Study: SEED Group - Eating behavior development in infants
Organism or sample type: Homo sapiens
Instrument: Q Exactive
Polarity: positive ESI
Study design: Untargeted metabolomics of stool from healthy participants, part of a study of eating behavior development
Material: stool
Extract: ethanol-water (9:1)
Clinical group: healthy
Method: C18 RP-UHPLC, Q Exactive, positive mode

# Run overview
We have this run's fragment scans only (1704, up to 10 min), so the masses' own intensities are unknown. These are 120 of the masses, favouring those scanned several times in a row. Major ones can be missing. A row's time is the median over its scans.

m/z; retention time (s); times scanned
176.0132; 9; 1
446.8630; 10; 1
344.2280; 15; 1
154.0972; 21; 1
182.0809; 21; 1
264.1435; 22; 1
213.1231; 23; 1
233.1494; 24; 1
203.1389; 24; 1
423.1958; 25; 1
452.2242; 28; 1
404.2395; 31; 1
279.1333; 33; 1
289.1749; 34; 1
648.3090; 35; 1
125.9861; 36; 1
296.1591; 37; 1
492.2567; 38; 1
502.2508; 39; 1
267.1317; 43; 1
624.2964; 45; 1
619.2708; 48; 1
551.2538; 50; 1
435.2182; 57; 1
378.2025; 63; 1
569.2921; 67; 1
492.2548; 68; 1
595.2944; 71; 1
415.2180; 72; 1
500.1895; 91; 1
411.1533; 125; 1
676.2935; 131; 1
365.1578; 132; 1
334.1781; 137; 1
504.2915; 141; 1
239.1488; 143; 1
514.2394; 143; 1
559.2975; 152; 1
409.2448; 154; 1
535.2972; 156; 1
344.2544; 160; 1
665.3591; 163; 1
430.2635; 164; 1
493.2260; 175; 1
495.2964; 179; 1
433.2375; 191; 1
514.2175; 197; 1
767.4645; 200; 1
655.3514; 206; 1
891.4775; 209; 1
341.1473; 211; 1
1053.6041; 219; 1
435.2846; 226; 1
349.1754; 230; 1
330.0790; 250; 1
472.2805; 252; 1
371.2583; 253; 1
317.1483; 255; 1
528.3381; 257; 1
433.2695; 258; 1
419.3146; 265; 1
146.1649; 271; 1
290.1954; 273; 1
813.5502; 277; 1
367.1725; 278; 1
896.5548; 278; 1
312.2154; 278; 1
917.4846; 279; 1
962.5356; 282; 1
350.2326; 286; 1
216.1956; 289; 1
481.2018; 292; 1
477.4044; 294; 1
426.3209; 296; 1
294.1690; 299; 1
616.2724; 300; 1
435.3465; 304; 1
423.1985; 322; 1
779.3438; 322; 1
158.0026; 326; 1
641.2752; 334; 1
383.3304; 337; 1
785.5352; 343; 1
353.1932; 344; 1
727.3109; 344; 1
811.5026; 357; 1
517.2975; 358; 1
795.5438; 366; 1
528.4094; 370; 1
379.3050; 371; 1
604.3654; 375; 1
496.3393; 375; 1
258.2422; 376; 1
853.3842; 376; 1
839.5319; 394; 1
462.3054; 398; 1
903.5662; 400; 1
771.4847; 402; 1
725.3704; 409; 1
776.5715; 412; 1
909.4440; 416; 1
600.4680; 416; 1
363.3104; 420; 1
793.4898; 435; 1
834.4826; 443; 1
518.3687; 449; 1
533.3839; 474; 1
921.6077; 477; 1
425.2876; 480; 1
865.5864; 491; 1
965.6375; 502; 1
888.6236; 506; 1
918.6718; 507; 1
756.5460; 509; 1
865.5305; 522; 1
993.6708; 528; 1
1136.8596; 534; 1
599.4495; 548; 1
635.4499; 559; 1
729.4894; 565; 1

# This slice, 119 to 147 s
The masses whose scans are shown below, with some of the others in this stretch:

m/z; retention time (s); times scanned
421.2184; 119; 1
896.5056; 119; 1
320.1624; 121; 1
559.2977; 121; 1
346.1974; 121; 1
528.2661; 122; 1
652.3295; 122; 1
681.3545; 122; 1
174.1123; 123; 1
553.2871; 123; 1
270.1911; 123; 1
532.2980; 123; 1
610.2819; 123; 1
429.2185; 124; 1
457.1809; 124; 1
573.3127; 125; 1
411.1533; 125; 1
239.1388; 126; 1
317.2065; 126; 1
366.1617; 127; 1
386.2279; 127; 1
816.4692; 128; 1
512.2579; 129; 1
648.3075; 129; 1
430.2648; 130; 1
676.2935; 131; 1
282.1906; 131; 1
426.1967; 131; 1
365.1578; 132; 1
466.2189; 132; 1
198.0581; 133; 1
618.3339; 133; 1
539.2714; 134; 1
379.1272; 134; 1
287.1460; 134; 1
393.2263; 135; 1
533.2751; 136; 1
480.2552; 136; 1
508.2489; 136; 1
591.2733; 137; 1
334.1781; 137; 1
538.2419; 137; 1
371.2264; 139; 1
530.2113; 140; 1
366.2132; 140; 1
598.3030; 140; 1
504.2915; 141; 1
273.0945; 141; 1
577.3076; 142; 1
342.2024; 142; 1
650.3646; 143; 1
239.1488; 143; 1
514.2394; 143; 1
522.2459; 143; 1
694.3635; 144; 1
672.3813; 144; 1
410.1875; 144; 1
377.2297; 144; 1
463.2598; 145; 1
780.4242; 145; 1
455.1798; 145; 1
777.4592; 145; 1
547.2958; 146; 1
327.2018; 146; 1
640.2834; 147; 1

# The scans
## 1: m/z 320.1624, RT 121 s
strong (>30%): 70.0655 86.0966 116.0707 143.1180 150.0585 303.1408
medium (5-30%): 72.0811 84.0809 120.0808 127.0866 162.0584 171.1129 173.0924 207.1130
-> Likely formula C13H25N3O4S ([M+H]+, ion C13H26N3O4S+). Confidence 0.94.
Possible structures for C13H25N3O4S [M+H]+ (probability): 17% Gly-Ile-Met, CCC(C)C(NC(=O)CN)C(=O)NC(CCSC)C(=O)O | 83% something else
Peaks: 70.0655 C4H8N+ | 72.0811 C4H10N+ | 84.0809 C5H10N+ | 86.0966 C5H12N+ | 116.0707 C5H10NO2+ | 120.0808 C8H10N+ | 127.0866 C6H11N2O+ | 143.1180 C7H15N2O+ | 150.0585 C5H12NO2S+ | 162.0584 C6H12NO2S+ | 171.1129 C8H15N2O2+ | 173.0924 C7H13N2O3+ | 207.1130 C11H15N2O2+

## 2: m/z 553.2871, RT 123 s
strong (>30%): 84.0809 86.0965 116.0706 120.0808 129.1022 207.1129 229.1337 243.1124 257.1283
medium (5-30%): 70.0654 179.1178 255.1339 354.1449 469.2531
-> Likely formula C26H40N4O9 ([M+H]+, ion C26H41N4O9+). Confidence 0.97. Class: Carboxylic acids and derivatives.
Possible structures for C26H40N4O9 [M+H]+ (probability): 13% NCCCCC(NCC(=O)C(O)C(O)C(O)CO)C(=O)NC(Cc1ccccc1)C(=O)N1CCCC1C(=O)O (in silico) | 3% NC(CCCCNCC(=O)C(O)C(O)C(O)CO)C(=O)NC(Cc1ccccc1)C(=O)N1CCCC1C(=O)O (in silico) | 84% something else
Peaks: 70.0654 C4H8N+ | 84.0809 C5H10N+ | 86.0965 C5H12N+ | 116.0706 C5H10NO2+ | 120.0808 C8H10N+ | 129.1022 C6H13N2O+ | 179.1178 C10H15N2O+ | 207.1129 C11H15N2O2+ | 229.1337 C14H17N2O+ | 243.1124 C14H15N2O2+ | 255.1339 C12H19N2O4+ | 257.1283 C15H17N2O2+ | 469.2531 C23H37N2O8+ loss of C3H4N2O

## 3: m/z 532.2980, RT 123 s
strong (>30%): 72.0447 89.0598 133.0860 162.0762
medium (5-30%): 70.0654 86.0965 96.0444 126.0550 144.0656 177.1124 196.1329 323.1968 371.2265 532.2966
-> Ion formula probably C23H42N5O9+. This spectrum alone may not be enough to confirm it. Confidence 0.50.
Peaks: 70.0654 C4H8N+ | 72.0447 C3H6NO+ | 86.0965 C5H12N+ | 89.0598 C4H9O2+ | 96.0444 C5H6NO+ | 126.0550 C6H8NO2+ | 144.0656 C6H10NO3+ | 162.0762 C6H12NO4+ | 177.1124 C8H17O4+ | 196.1329 C11H18NO2+ | 323.1968 C17H27N2O4+ | 371.2265 C16H35O9+ | 532.2966 C23H42N5O9+ precursor

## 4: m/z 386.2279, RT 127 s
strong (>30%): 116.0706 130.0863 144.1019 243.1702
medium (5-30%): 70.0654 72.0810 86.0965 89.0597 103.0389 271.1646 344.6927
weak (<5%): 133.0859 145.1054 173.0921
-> Likely formula C18H31N3O6 ([M+H]+, ion C18H32N3O6+). Confidence 0.98. Class: Carboxylic acids and derivatives.
Peaks: 70.0654 C4H8N+ | 72.0810 C4H10N+ | 86.0965 C5H12N+ | 89.0597 C4H9O2+ | 103.0389 C4H7O3+ | 116.0706 C5H10NO2+ | 130.0863 C6H12NO2+ | 144.1019 C7H14NO2+ | 173.0921 C7H13N2O3+ | 243.1702 C12H23N2O3+ | 271.1646 C13H23N2O4+

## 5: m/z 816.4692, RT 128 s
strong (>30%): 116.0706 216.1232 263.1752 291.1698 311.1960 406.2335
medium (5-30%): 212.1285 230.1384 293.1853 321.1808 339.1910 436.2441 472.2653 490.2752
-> Small ions: 116.0706 C5H10NO2+. No confident formula. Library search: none.

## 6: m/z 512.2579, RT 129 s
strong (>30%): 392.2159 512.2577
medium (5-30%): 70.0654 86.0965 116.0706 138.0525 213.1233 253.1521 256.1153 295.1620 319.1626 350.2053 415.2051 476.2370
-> Likely formula C22H39N3O9 ([M+Na]+, ion C22H39N3NaO9+). Confidence 0.96. Class: Carboxylic acids and derivatives.
Peaks: 70.0654 C4H8N+ | 86.0965 C5H12N+ | 116.0706 C5H10NO2+ | 138.0525 C5H9NNaO2+ | 213.1233 C10H17N2O3+ | 253.1521 C11H22N2NaO3+ | 256.1153 C10H19NNaO5+ | 295.1620 C13H24N2NaO4+ | 319.1626 C15H24N2NaO4+ | 350.2053 C16H29N3NaO4+ | 392.2159 C18H31N3NaO5+ | 415.2051 C17H32N2NaO8+ loss of C5H7NO | 512.2577 C22H39N3NaO9+ precursor

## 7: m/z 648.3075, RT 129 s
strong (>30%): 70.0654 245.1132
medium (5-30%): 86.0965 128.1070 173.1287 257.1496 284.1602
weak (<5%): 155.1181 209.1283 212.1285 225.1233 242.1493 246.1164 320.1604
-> Likely formula C27H45N5O13 ([M+H]+, ion C27H46N5O13+). Confidence 0.98. Class: Carboxylic acids and derivatives.
Peaks: 70.0654 C4H8N+ | 86.0965 C5H12N+ | 128.1070 C7H14NO+ | 155.1181 C8H15N2O+ | 173.1287 C8H17N2O2+ | 209.1283 C11H17N2O2+ | 245.1132 C10H17N2O5+ | 257.1496 C12H21N2O4+ | 284.1602 C13H22N3O4+ | 320.1604 C16H22N3O4+

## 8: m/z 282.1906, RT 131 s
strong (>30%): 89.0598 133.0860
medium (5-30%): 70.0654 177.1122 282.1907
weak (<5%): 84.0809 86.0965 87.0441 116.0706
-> The ion is C12H28NO6+. Confidence 1.00. Class: Organooxygen compounds.
Peaks: 89.0598 C4H9O2+ | 177.1122 C8H17O4+ | 282.1907 C12H28NO6+ precursor

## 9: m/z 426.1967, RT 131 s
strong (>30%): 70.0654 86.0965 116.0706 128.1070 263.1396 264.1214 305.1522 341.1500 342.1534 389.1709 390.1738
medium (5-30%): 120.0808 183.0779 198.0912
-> Small ions: 128.1070 C7H14NO+, 120.0808 C8H10N+, 116.0706 C5H10NO2+, 86.0965 C5H12N+, 70.0654 C4H8N+. No confident formula. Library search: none.

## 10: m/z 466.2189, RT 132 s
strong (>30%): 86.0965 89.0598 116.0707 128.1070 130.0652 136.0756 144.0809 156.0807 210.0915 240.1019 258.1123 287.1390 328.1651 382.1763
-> Likely formula C22H31N3O8 ([M+H]+, ion C22H32N3O8+). Confidence 0.93. Class: Carboxylic acids and derivatives.
Peaks: 86.0965 C5H12N+ | 89.0598 C4H9O2+ | 116.0707 C5H10NO2+ | 128.1070 C7H14NO+ | 130.0652 C9H8N+ | 136.0756 C8H10NO+ | 144.0809 C10H10N+ | 156.0807 C11H10N+ | 210.0915 C14H12NO+ | 240.1019 C15H14NO2+ | 258.1123 C15H16NO3+ | 287.1390 C16H19N2O3+ | 328.1651 C18H22N3O3+ | 382.1763 C21H24N3O4+

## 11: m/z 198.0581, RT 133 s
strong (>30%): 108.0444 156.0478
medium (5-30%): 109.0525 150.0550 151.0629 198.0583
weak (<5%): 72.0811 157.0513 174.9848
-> The ion is C9H12NO2S+. Confidence 1.00. Class: Phenols.
Peaks: 108.0444 C6H6NO+ loss of C3H6OS | 109.0525 C6H7NO+• | 150.0550 C8H8NO2+ loss of CH4S | 156.0478 C7H10NOS+ loss of C2H2O | 198.0583 C9H12NO2S+ precursor

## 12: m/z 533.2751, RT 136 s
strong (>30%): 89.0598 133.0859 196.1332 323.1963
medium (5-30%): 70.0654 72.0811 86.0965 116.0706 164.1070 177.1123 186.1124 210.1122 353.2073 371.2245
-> Small ions: 164.1070 C10H14NO+, 116.0706 C5H10NO2+, 89.0598 C4H9O2+, 86.0965 C5H12N+, 72.0811 C4H10N+, 70.0654 C4H8N+. No confident formula. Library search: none.

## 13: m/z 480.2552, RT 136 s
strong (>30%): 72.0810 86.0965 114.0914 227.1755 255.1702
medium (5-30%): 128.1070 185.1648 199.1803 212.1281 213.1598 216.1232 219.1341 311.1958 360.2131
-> Likely formula C20H37N3O10 ([M+H]+, ion C20H38N3O10+). Confidence 0.93.
Peaks: 72.0810 C4H10N+ | 86.0965 C5H12N+ | 114.0914 C6H12NO+ | 128.1070 C7H14NO+ | 185.1648 C10H21N2O+ | 199.1803 C11H23N2O+ | 212.1281 C11H18NO3+ | 213.1598 C11H21N2O2+ | 216.1232 C10H18NO4+ | 219.1341 C9H19N2O4+ | 227.1755 C12H23N2O2+ | 255.1702 C13H23N2O3+ | 311.1958 C16H27N2O4+ | 360.2131 C16H30N3O6+

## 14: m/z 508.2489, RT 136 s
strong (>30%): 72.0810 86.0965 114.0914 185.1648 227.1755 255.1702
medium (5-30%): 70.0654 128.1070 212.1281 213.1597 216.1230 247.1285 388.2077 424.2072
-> Likely formula C21H37N3O11 ([M+H]+, ion C21H38N3O11+). Confidence 0.91.
Peaks: 70.0654 C4H8N+ | 72.0810 C4H10N+ | 86.0965 C5H12N+ | 114.0914 C6H12NO+ | 128.1070 C7H14NO+ | 185.1648 C10H21N2O+ | 212.1281 C11H18NO3+ | 213.1597 C11H21N2O2+ | 216.1230 C10H18NO4+ | 227.1755 C12H23N2O2+ | 247.1285 C10H19N2O5+ | 255.1702 C13H23N2O3+ | 388.2077 C17H30N3O7+ | 424.2072 C20H30N3O7+

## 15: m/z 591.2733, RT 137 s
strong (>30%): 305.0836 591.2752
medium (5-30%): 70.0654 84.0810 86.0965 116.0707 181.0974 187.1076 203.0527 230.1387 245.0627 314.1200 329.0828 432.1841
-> Ion formula probably C24H44N2NaO13+. Confidence 0.51.
Peaks: 70.0654 C4H8N+ | 84.0810 C5H10N+ | 86.0965 C5H12N+ | 116.0707 C5H10NO2+ | 181.0974 C9H13N2O2+ | 187.1076 C8H15N2O3+ | 203.0527 C6H12NaO6+ | 230.1387 C11H20NO4+ | 245.0627 C8H14NaO7+ | 314.1200 C12H21NNaO7+ | 432.1841 C17H31NNaO10+ | 591.2752 C24H44N2NaO13+ precursor

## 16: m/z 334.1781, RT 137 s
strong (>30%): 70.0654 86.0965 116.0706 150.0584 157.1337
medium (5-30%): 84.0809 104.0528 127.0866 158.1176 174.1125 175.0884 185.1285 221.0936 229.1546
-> Likely formula C14H27N3O4S ([M+H]+, ion C14H28N3O4S+). Confidence 0.84.
Possible structures for C14H27N3O4S [M+H]+ (probability): 19% Leu-Ala-Met, CSCCC(NC(=O)C(C)NC(=O)C(N)CC(C)C)C(=O)O | 12% Ile-Ala-Met, CCC(C)C(N)C(=O)NC(C)C(=O)NC(CCSC)C(=O)O | 5% Ile-Met-Ala, CCC(C)C(N)C(=O)NC(CCSC)C(=O)NC(C)C(=O)O | 5% Ala-Ile-Met, CCC(C)C(NC(=O)C(C)N)C(=O)NC(CCSC)C(=O)O | 5% Ala-Leu-Met, CSCCC(NC(=O)C(CC(C)C)NC(=O)C(C)N)C(=O)O | 54% something else
Peaks: 70.0654 C4H8N+ | 84.0809 C5H10N+ | 86.0965 C5H12N+ | 104.0528 C4H10NS+ | 116.0706 C5H10NO2+ | 127.0866 C6H11N2O+ | 150.0584 C5H12NO2S+ | 157.1337 C8H17N2O+ | 158.1176 C8H16NO2+ | 174.1125 C8H16NO3+ | 185.1285 C9H17N2O2+ | 229.1546 C11H21N2O3+

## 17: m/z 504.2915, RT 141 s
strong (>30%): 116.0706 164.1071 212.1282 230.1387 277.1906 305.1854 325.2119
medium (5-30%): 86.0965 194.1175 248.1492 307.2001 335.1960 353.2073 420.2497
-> Likely formula C23H41N3O9 ([M+H]+, ion C23H42N3O9+). Confidence 0.98. Class: Carboxylic acids and derivatives.
Peaks: 86.0965 C5H12N+ | 116.0706 C5H10NO2+ | 164.1071 C10H14NO+ | 194.1175 C11H16NO2+ | 212.1282 C11H18NO3+ | 230.1387 C11H20NO4+ | 248.1492 C11H22NO5+ | 277.1906 C16H25N2O2+ | 307.2001 C17H27N2O3+ | 325.2119 C17H29N2O4+ | 353.2073 C18H29N2O5+ | 420.2497 C22H34N3O5+

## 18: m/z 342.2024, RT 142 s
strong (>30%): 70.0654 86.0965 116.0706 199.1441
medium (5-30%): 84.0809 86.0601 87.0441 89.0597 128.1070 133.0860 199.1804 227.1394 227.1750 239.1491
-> Likely formula C16H27N3O5 ([M+H]+, ion C16H28N3O5+). Confidence 0.98. Class: Carboxylic acids and derivatives.
Peaks: 70.0654 C4H8N+ | 84.0809 C5H10N+ | 86.0601 C4H8NO+ | 86.0965 C5H12N+ | 87.0441 C4H7O2+ | 89.0597 C4H9O2+ | 116.0706 C5H10NO2+ | 128.1070 C7H14NO+ | 199.1441 C10H19N2O2+ | 199.1804 C11H23N2O+ | 227.1394 C11H19N2O3+ | 227.1750 C12H23N2O2+

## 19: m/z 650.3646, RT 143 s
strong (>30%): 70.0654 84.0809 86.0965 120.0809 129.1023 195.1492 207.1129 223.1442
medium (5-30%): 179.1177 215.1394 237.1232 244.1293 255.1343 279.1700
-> Small ions: 129.1023 C6H13N2O+, 120.0809 C8H10N+, 86.0965 C5H12N+, 84.0809 C5H10N+, 70.0654 C4H8N+. Formula candidates: C33H52N3O10+ 0.17. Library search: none.

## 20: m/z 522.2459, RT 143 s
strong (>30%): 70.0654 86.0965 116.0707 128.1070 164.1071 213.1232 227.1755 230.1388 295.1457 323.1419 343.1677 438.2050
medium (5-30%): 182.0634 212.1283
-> Ion formula probably C25H36N3O9+. This scan alone may not settle the call. Confidence 0.53.
Peaks: 70.0654 C4H8N+ | 86.0965 C5H12N+ | 116.0707 C5H10NO2+ | 128.1070 C7H14NO+ | 164.1071 C10H14NO+ | 212.1283 C11H18NO3+ | 213.1232 C10H17N2O3+ | 227.1755 C12H23N2O2+ | 230.1388 C11H20NO4+

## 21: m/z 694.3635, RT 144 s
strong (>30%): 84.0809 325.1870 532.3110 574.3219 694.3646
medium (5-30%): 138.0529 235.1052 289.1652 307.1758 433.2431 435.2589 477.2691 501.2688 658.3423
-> Likely formula C31H53N5O11 ([M+Na]+, ion C31H53N5NaO11+). Confidence 0.78.
Peaks: 84.0809 C5H10N+ | 138.0529 C5H9NNaO2+ | 235.1052 C10H16N2NaO3+ | 694.3646 C31H53N5NaO11+ precursor

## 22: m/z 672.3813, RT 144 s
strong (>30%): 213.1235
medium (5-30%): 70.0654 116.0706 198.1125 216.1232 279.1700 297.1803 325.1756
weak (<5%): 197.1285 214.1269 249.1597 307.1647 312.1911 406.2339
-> Appears at about the same time as scan 21, and the two masses fit one molecule, C31H53N5O11, as [M+Na]+ there and [M+H]+ here. So this ion is probably C31H54N5O11+.
Peaks: 70.0654 C4H8N+ | 116.0706 C5H10NO2+ | 198.1125 C10H16NO3+ | 213.1235 C10H17N2O3+ | 216.1232 C10H18NO4+ | 249.1597 C14H21N2O2+ | 279.1700 C15H23N2O3+ | 297.1803 C15H25N2O4+ | 307.1647 C16H23N2O4+ | 312.1911 C15H26N3O4+ | 325.1756 C16H25N2O5+ | 406.2339 C21H32N3O5+

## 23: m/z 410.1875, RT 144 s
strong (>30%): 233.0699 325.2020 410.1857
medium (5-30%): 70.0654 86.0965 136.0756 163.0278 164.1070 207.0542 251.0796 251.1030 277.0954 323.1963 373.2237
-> Small ions: 164.1070 C10H14NO+, 136.0756 C8H10NO+, 86.0965 C5H12N+, 70.0654 C4H8N+. No confident formula. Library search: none.

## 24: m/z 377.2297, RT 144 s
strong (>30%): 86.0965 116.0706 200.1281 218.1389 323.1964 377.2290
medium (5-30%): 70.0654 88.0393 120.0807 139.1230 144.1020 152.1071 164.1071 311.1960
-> Ion formula probably C17H33N2O7+. Confidence 0.63.
Peaks: 70.0654 C4H8N+ | 86.0965 C5H12N+ | 88.0393 C3H6NO2+ | 116.0706 C5H10NO2+ | 120.0807 C8H10N+ | 139.1230 C8H15N2+ | 144.1020 C7H14NO2+ | 152.1071 C9H14NO+ | 164.1071 C10H14NO+ | 200.1281 C10H18NO3+ | 218.1389 C10H20NO4+ | 311.1960 C16H27N2O4+ | 323.1964 C17H27N2O4+ loss of 3 H2O | 377.2290 C17H33N2O7+ precursor

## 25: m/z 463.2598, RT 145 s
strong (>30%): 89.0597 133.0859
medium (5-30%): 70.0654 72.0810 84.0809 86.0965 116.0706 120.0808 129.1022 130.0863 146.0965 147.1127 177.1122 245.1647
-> Small ions: 147.1127 C6H15N2O2+, 146.0965 C10H12N+, 130.0863 C6H12NO2+, 129.1022 C6H13N2O+, 120.0808 C8H10N+, 116.0706 C5H10NO2+, 89.0597 C4H9O2+, 86.0965 C5H12N+, 84.0809 C5H10N+, 72.0810 C4H10N+, 70.0654 C4H8N+. No confident formula. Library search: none.

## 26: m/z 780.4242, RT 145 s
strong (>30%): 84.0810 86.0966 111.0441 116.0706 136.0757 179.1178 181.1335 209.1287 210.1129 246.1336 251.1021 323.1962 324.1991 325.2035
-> Small ions: 136.0757 C8H10NO+, 116.0706 C5H10NO2+, 111.0441 C6H7O2+, 86.0966 C5H12N+, 84.0810 C5H10N+. No confident formula. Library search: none.

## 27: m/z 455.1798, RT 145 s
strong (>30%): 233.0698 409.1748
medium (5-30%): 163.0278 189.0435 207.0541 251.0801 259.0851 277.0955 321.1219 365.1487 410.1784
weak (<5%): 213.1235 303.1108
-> Likely metal adduct ion. Confidence 0.56.

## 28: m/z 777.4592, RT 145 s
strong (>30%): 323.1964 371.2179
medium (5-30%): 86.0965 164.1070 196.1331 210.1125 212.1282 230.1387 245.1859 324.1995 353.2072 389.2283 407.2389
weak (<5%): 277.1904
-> Small ions: 164.1070 C10H14NO+, 86.0965 C5H12N+. No confident formula. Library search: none.

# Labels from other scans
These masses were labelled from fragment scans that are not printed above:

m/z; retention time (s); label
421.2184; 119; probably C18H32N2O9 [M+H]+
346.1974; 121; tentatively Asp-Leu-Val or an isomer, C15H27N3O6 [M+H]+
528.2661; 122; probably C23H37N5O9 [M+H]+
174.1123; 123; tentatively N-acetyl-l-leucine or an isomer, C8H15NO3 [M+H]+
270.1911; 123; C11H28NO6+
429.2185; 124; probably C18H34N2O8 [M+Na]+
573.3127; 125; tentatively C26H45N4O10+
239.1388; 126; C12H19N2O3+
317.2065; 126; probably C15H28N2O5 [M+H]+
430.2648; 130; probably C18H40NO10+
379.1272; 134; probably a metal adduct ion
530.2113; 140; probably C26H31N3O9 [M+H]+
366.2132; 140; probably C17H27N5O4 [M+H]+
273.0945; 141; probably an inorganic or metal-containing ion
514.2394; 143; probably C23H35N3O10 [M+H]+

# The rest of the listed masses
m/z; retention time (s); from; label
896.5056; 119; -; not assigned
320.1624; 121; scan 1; probably C13H25N3O4S [M+H]+
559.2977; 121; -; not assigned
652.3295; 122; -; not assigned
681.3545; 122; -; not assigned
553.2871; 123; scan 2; probably C26H40N4O9 [M+H]+
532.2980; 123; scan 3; tentatively C23H42N5O9+
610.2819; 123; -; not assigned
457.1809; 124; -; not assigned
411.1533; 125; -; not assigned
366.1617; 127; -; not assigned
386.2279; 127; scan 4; probably C18H31N3O6 [M+H]+
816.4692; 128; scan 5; not assigned
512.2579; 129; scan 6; probably C22H39N3O9 [M+Na]+
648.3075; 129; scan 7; probably C27H45N5O13 [M+H]+
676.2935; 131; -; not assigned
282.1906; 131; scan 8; C12H28NO6+
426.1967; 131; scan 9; not assigned
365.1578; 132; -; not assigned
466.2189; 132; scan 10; probably C22H31N3O8 [M+H]+
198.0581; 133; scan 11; C9H12NO2S+
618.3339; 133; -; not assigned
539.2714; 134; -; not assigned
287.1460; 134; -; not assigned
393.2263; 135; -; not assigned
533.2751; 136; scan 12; not assigned
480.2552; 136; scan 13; probably C20H37N3O10 [M+H]+
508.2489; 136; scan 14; probably C21H37N3O11 [M+H]+
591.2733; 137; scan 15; tentatively C24H44N2NaO13+
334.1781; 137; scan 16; probably C14H27N3O4S [M+H]+
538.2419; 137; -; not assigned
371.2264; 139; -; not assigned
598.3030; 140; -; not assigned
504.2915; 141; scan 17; probably C23H41N3O9 [M+H]+
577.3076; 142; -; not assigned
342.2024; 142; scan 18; probably C16H27N3O5 [M+H]+
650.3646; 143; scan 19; not assigned
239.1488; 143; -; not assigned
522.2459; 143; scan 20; tentatively C25H36N3O9+
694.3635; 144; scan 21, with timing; probably [M+Na]+ of the molecule that gives 672.3813 (C31H53N5O11)
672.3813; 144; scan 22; probably C31H53N5O11 [M+H]+
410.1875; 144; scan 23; not assigned
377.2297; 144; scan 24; tentatively C17H33N2O7+
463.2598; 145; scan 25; not assigned
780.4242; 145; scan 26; not assigned
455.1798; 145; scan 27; probably a metal adduct ion
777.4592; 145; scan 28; not assigned
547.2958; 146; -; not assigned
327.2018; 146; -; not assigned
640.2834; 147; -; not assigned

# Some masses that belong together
- At 144 s, 2 masses probably come from one molecule, C31H53N5O11: 672.3813 [M+H]+ and 694.3635 [M+Na]+.